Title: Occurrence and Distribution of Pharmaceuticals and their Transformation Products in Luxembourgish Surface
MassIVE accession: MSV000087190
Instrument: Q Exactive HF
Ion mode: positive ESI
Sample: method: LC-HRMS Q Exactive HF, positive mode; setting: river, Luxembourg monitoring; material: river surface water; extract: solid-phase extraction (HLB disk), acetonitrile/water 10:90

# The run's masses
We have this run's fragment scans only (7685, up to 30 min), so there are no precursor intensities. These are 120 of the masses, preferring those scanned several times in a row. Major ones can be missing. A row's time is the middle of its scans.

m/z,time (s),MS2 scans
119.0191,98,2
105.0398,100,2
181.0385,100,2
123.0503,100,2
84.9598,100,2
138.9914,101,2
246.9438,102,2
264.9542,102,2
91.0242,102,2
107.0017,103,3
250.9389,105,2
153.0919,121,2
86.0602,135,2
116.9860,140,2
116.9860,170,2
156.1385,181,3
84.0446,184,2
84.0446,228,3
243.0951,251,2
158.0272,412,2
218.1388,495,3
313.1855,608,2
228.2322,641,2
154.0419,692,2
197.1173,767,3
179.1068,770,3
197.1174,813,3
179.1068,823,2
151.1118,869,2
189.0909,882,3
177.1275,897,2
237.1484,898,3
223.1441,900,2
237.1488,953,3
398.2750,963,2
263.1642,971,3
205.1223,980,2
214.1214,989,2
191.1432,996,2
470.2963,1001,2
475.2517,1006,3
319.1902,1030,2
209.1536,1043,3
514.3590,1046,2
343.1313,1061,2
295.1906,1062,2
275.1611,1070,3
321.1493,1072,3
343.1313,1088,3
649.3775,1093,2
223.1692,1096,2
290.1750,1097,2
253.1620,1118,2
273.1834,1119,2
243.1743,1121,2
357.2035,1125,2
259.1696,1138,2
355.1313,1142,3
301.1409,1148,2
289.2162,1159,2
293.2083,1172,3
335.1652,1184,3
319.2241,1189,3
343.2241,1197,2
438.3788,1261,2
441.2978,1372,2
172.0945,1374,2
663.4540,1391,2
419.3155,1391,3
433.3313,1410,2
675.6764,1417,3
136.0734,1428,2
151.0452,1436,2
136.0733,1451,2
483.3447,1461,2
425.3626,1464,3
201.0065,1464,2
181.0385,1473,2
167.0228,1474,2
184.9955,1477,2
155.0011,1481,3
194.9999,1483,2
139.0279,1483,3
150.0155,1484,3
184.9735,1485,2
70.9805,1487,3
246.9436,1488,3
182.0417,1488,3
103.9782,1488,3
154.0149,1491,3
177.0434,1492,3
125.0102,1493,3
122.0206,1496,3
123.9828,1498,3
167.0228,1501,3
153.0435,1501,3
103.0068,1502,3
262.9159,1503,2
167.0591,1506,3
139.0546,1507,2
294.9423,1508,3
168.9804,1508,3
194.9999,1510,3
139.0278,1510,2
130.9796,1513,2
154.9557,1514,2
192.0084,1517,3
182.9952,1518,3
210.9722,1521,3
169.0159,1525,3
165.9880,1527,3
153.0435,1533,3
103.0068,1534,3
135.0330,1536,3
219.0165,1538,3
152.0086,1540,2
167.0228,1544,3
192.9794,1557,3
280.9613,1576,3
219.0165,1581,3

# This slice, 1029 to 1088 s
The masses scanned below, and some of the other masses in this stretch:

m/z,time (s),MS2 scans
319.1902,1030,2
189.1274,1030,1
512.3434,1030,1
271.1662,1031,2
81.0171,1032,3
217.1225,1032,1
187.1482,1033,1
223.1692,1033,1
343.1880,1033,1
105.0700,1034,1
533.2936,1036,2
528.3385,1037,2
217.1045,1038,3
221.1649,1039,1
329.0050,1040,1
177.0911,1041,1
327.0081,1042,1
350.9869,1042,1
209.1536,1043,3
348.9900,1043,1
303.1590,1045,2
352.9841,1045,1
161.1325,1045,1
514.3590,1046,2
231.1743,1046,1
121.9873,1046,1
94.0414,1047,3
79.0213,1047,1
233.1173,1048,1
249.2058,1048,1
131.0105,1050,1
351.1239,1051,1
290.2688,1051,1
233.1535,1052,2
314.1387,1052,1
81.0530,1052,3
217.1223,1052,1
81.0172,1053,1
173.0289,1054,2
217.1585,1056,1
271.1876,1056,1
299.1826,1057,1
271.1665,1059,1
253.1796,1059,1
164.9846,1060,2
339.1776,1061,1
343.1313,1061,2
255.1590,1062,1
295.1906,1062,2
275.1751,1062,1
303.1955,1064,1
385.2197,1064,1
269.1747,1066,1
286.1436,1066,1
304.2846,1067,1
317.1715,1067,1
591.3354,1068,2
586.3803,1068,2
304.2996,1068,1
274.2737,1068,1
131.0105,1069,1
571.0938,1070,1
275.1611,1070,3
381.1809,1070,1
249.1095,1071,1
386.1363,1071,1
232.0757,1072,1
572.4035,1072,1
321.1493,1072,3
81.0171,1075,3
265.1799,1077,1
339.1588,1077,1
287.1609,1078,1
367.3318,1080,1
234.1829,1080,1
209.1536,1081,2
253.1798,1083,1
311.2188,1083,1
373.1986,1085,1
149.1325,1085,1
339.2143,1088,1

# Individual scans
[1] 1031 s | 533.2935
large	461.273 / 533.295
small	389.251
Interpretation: Ion C24H46NaO11+, likely [M+Na]+ of C24H46O11; structure open.
Peaks: 389.251 C18H38NaO7+ | 461.273 C21H42NaO9+ | 533.295 C24H46NaO11+ (precursor)

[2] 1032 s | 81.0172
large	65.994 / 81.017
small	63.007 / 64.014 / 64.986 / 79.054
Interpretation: Neutral losses: H2O to 63.007.

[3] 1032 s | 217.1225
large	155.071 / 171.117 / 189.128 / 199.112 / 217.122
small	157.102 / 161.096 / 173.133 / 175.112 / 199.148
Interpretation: Ion formula C14H17O2+; adduct and structure open.
Peaks: 157.102 C12H13+ | 161.096 C11H13O+ | 171.117 C13H15+ | 173.133 C13H17+ | 175.112 C12H15O+ | 189.128 C13H17O+ | 199.112 C14H15O+ | 217.122 C14H17O2+ (precursor)

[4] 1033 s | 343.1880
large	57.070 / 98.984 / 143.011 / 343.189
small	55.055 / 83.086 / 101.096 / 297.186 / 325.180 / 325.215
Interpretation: Ion C14H32O7P+, likely [M+H]+ of C14H31O7P; structure open.
Chance of each structure for C14H31O7P [M+H]+: bis(2-butoxyethyl) 2-hydroxyethyl phosphate, CCCCOCCOP(=O)(OCCO)OCCOCCCC, p=0.19 | CCCCOCCOCCOP(=O)(O)OCCOCCCC (in silico), p=0.05 | none of these, p=0.76
Peaks: 55.055 C4H7+ | 57.070 C4H9+ | 83.086 C6H11+ | 98.984 H4O4P+ | 101.096 C6H13O+ | 143.011 C2H8O5P+ | 343.189 C14H32O7P+ (precursor)

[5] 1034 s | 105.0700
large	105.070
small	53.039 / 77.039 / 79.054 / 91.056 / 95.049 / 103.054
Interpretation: Ion formula C8H9+; adduct and structure open.

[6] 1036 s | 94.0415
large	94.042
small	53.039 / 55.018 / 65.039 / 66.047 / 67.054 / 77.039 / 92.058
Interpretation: Neutral losses: CO to 66.047. Fragments with one fitting formula: 65.039 C5H5+, 53.039 C4H5+.

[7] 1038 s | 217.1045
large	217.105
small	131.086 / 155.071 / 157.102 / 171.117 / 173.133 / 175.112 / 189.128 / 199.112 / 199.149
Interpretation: Fragments with one fitting formula: 171.117 C13H15+, 157.102 C12H13+, 131.086 C10H11+.

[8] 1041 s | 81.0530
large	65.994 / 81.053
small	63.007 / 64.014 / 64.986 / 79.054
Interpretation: Tentative composition C5H6N+. What was isolated is the M+1 isotope of that ion.

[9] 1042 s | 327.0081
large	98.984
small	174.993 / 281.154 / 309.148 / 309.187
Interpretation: Tentative composition C9H19Cl3O4P+.
Chance of each structure for C9H18Cl3O4P [M+H]+: Tris(2-chloropropyl) phosphate, CC(Cl)COP(=O)(OCC(C)Cl)OCC(C)Cl, p=0.36 | Tris(1-chloro-2-propyl)phosphate, CC(CCl)OP(=O)(OC(C)CCl)OC(C)CCl, p=0.17 | bis(1-chloropropan-2-yl) 2-chloropropyl phosphate, CC(Cl)COP(=O)(OC(C)CCl)OC(C)CCl, p=0.06 | 1-chloropropan-2-yl bis(2-chloropropyl) phosphate, CC(Cl)COP(=O)(OCC(C)Cl)OC(C)CCl, p=0.04 | Tris(3-chloropropyl) phosphate, O=P(OCCCCl)(OCCCCl)OCCCCl, p=0.04 | none of these, p=0.33

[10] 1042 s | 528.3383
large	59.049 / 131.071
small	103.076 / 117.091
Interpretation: Elutes with scan 1, and the two masses fit one molecule, C24H46O11, as [M+Na]+ there and [M+NH4]+ here. So this ion is probably C24H50NO11+.
Peaks: 59.049 C3H7O+ | 103.076 C5H11O2+ | 117.091 C6H13O2+ | 131.071 C6H11O3+

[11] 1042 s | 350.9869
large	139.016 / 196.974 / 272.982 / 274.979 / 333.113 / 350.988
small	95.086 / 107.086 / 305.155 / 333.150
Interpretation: Fragments with one fitting formula: 107.086 C8H11+, 95.086 C7H11+.

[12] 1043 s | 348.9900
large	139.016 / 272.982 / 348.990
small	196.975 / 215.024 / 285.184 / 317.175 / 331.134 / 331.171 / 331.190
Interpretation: Likely Tris(1-chloro-2-propyl)phosphate, CC(CCl)OP(=O)(OC(C)CCl)OC(C)CCl or a close isomer (C9H18Cl3O4P, [M+Na]+).

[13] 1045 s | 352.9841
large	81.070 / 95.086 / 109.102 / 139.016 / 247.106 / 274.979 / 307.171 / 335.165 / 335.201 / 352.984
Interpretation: Likely inorganic or metal-containing ion. A better scan would help confirm this.

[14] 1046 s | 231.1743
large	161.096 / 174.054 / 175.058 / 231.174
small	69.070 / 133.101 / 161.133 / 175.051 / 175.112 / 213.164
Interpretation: Ion C16H23O+, likely [M+H-H2O]+ of C16H24O2; structure open. A better scan would help confirm this.
Peaks: 69.070 C5H9+ | 133.101 C10H13+ | 161.096 C11H13O+ | 161.133 C12H17+ | 175.112 C12H15O+ | 213.164 C16H21+ | 231.174 C16H23O+ (precursor)

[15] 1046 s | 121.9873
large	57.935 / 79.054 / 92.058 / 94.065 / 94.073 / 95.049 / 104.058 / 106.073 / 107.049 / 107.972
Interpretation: Likely inorganic or metal-containing ion. A better scan would help confirm this.

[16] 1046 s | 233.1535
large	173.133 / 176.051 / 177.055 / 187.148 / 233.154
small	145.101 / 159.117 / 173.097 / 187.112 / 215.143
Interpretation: Ion formula C15H21O2+; adduct and structure open.
Peaks: 145.101 C11H13+ | 159.117 C12H15+ | 173.097 C12H13O+ | 173.133 C13H17+ | 187.112 C13H15O+ | 187.148 C14H19+ | 215.143 C15H19O+ | 233.154 C15H21O2+ (precursor)

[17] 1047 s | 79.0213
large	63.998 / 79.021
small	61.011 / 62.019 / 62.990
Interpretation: [M+H]+ of C2H6OS: Dimethyl sulfoxide, C[S+](C)[O-].
Chance of each structure for C2H6OS [M+H]+: Dimethyl sulfoxide, C[S+](C)[O-], p=0.90 | none of these, p=0.10
Peaks: 61.011 C2H5S+ | 79.021 C2H7OS+ (precursor)

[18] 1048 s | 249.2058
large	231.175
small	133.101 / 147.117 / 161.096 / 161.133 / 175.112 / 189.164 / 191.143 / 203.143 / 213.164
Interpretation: Tentative composition C13H29O4+. The call may need more than this one scan. Much of the strong signal is not assigned to this ion.

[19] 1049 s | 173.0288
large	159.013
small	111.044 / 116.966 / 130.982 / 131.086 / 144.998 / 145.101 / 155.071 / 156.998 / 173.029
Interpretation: Fragments with one fitting formula: 111.044 C6H7O2+.

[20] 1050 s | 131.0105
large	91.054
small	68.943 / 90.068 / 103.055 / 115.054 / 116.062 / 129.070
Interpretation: Likely inorganic or metal-containing ion. A better scan would help confirm this.

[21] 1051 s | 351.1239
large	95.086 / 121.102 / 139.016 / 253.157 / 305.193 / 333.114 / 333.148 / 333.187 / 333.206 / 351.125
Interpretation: Tentative composition C21H19O5+. A better scan would help confirm this.

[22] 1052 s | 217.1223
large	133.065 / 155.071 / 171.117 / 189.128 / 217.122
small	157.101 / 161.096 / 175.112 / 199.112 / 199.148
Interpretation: Ion formula C14H17O2+; adduct and structure open.
Peaks: 133.065 C9H9O+ | 157.101 C12H13+ | 161.096 C11H13O+ | 171.117 C13H15+ | 175.112 C12H15O+ | 189.128 C13H17O+ | 199.112 C14H15O+ | 217.122 C14H17O2+ (precursor)

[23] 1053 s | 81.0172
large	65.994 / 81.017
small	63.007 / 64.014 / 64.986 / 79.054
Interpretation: Neutral losses: H2O to 63.007.

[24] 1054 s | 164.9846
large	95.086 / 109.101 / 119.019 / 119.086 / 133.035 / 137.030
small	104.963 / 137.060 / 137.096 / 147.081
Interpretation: Neutral losses: C2H4O2 to 104.963.

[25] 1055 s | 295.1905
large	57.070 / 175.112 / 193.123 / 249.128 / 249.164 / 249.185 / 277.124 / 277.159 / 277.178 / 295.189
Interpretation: Ion formula C17H27O4+; adduct and structure open.
Peaks: 57.070 C4H9+ | 175.112 C12H15O+ | 193.123 C12H17O2+ | 249.185 C16H25O2+ | 295.189 C17H27O4+ (precursor)

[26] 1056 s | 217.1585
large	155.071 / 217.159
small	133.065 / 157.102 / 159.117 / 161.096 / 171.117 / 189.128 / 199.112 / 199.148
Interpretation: Ion formula C15H21O+; adduct and structure open.
Peaks: 133.065 C9H9O+ | 157.102 C12H13+ | 159.117 C12H15+ | 161.096 C11H13O+ | 171.117 C13H15+ | 189.128 C13H17O+ | 199.148 C15H19+ | 217.159 C15H21O+ (precursor)

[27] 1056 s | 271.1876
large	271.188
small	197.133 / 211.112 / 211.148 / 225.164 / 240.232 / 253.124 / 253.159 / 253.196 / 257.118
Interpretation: Not annotated.

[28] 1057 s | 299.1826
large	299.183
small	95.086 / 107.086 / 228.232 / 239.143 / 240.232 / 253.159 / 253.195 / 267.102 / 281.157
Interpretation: Fragments with one fitting formula: 107.086 C8H11+, 95.086 C7H11+.

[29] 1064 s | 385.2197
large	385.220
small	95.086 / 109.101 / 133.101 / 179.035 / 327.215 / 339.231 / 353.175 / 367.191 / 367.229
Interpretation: Tentative composition C18H34NaO7+. This ion alone may not settle the call.

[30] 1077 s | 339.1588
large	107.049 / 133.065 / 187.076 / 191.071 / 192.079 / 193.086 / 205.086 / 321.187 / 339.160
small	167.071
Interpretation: Ion formula C21H23O4+; adduct and structure open.
Peaks: 107.049 C7H7O+ | 133.065 C9H9O+ | 167.071 C9H11O3+ | 187.076 C12H11O2+ | 191.071 C11H11O3+ | 192.079 C11H12O3+• | 193.086 C11H13O3+ | 205.086 C12H13O3+ | 339.160 C21H23O4+ (precursor)

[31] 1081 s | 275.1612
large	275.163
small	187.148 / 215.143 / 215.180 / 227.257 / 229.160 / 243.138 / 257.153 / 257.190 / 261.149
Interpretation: No confident match or formula.

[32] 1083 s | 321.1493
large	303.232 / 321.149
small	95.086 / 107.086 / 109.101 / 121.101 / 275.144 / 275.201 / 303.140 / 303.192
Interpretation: Tentative composition C21H21O3+. A better scan would help confirm this.
Peaks: 95.086 C7H11+ | 107.086 C8H11+ | 109.101 C8H13+ | 121.101 C9H13+ | 275.144 C20H19O+ | 303.140 C21H19O2+ | 321.149 C21H21O3+ (precursor)

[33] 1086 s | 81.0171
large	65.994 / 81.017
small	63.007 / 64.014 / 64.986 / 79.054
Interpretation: Neutral losses: H2O to 63.007.

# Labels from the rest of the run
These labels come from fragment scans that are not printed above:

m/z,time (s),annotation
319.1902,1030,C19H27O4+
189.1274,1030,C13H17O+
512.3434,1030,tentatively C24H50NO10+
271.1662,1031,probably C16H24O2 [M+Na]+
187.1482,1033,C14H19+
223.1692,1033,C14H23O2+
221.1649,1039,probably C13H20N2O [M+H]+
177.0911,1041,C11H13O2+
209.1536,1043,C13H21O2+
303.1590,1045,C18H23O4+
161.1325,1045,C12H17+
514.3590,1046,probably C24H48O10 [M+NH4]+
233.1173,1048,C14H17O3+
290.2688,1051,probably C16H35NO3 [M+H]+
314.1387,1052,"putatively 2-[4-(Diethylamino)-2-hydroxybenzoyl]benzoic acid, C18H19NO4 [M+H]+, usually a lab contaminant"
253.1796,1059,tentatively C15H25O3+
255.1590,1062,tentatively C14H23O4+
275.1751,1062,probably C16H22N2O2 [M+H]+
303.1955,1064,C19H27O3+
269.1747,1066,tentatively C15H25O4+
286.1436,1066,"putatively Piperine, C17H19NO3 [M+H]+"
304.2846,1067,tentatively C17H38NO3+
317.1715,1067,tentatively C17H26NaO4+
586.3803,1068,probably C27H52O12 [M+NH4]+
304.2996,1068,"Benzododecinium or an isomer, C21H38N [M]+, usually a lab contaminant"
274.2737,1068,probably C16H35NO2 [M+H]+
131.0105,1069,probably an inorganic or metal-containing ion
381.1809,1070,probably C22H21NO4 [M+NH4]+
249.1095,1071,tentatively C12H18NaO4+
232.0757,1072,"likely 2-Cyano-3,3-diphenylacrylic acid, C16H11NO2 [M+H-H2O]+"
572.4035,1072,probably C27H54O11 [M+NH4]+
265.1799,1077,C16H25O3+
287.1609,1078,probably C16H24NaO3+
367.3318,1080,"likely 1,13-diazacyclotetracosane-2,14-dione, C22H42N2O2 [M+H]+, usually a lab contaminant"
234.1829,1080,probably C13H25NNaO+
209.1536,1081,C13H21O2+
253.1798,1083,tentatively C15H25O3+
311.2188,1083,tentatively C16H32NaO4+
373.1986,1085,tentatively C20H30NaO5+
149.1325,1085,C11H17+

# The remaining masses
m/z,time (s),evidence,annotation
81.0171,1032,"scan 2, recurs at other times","no label (perhaps background, or a peak's tail)"
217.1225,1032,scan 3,C14H17O2+
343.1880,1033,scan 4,probably C14H31O7P [M+H]+
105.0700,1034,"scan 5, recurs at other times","probably C8H9+ (perhaps background, or a peak's tail)"
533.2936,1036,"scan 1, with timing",probably [M+Na]+ of the molecule that gives 528.3385 (C24H46O11)
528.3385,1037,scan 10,probably C24H46O11 [M+NH4]+
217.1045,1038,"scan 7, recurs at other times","no label (perhaps background, or a peak's tail)"
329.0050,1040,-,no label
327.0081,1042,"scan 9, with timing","probably [M+H]+ of the molecule that gives 348.9900 (likely Tris(1-chloro-2-propyl)phosphate or an isomer), usually a lab contaminant"
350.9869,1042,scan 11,no label
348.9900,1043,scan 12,"likely Tris(1-chloro-2-propyl)phosphate or an isomer, C9H18Cl3O4P [M+Na]+, usually a lab contaminant"
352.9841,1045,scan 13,probably an inorganic or metal-containing ion
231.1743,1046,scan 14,probably C16H24O2 [M+H-H2O]+
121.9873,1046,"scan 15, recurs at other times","probably an inorganic or metal-containing ion (perhaps background, or a peak's tail)"
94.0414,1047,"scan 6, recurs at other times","no label (perhaps background, or a peak's tail)"
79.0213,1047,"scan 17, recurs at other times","Dimethyl sulfoxide, C2H6OS [M+H]+, usually a lab contaminant (perhaps background, or a peak's tail)"
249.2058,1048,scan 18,tentatively C13H29O4+ (the spectrum may be mixed)
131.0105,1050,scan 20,probably an inorganic or metal-containing ion
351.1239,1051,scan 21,tentatively C21H19O5+
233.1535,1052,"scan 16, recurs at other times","C15H21O2+ (perhaps background, or a peak's tail)"
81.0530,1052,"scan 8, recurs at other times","perhaps an isotope peak of C5H6N+ (perhaps background, or a peak's tail)"
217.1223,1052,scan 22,C14H17O2+
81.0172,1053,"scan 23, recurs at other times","no label (perhaps background, or a peak's tail)"
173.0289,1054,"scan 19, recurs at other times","no label (perhaps background, or a peak's tail)"
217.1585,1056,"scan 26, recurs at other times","C15H21O+ (perhaps background, or a peak's tail)"
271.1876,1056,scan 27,no label
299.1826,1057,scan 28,no label
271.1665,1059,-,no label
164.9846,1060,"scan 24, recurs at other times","no label (perhaps background, or a peak's tail)"
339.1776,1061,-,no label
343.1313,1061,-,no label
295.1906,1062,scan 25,C17H27O4+
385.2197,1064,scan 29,tentatively C18H34NaO7+
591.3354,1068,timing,probably [M+Na]+ of the molecule that gives 586.3803 (C27H52O12)
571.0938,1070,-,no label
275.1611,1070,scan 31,no label
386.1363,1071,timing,probably [M+Na]+ of the molecule that gives 381.1809 (C22H21NO4)
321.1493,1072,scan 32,tentatively C21H21O3+
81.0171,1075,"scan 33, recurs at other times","no label (perhaps background, or a peak's tail)"
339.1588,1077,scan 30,C21H23O4+
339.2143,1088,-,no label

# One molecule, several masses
- At 1037 s, 2 masses probably come from one molecule, C24H46O11: 528.3385 [M+NH4]+ and 533.2936 [M+Na]+.
- At 1043 s, 2 masses probably come from one molecule, likely Tris(1-chloro-2-propyl)phosphate or an isomer (C9H18Cl3O4P), usually a lab contaminant: 348.9900 [M+Na]+ and 327.0081 [M+H]+.
- At 1068 s, 2 masses probably come from one molecule, C27H52O12: 586.3803 [M+NH4]+ and 591.3354 [M+Na]+.
- At 1070 s, 2 masses probably come from one molecule, C22H21NO4: 381.1809 [M+NH4]+ and 386.1363 [M+Na]+.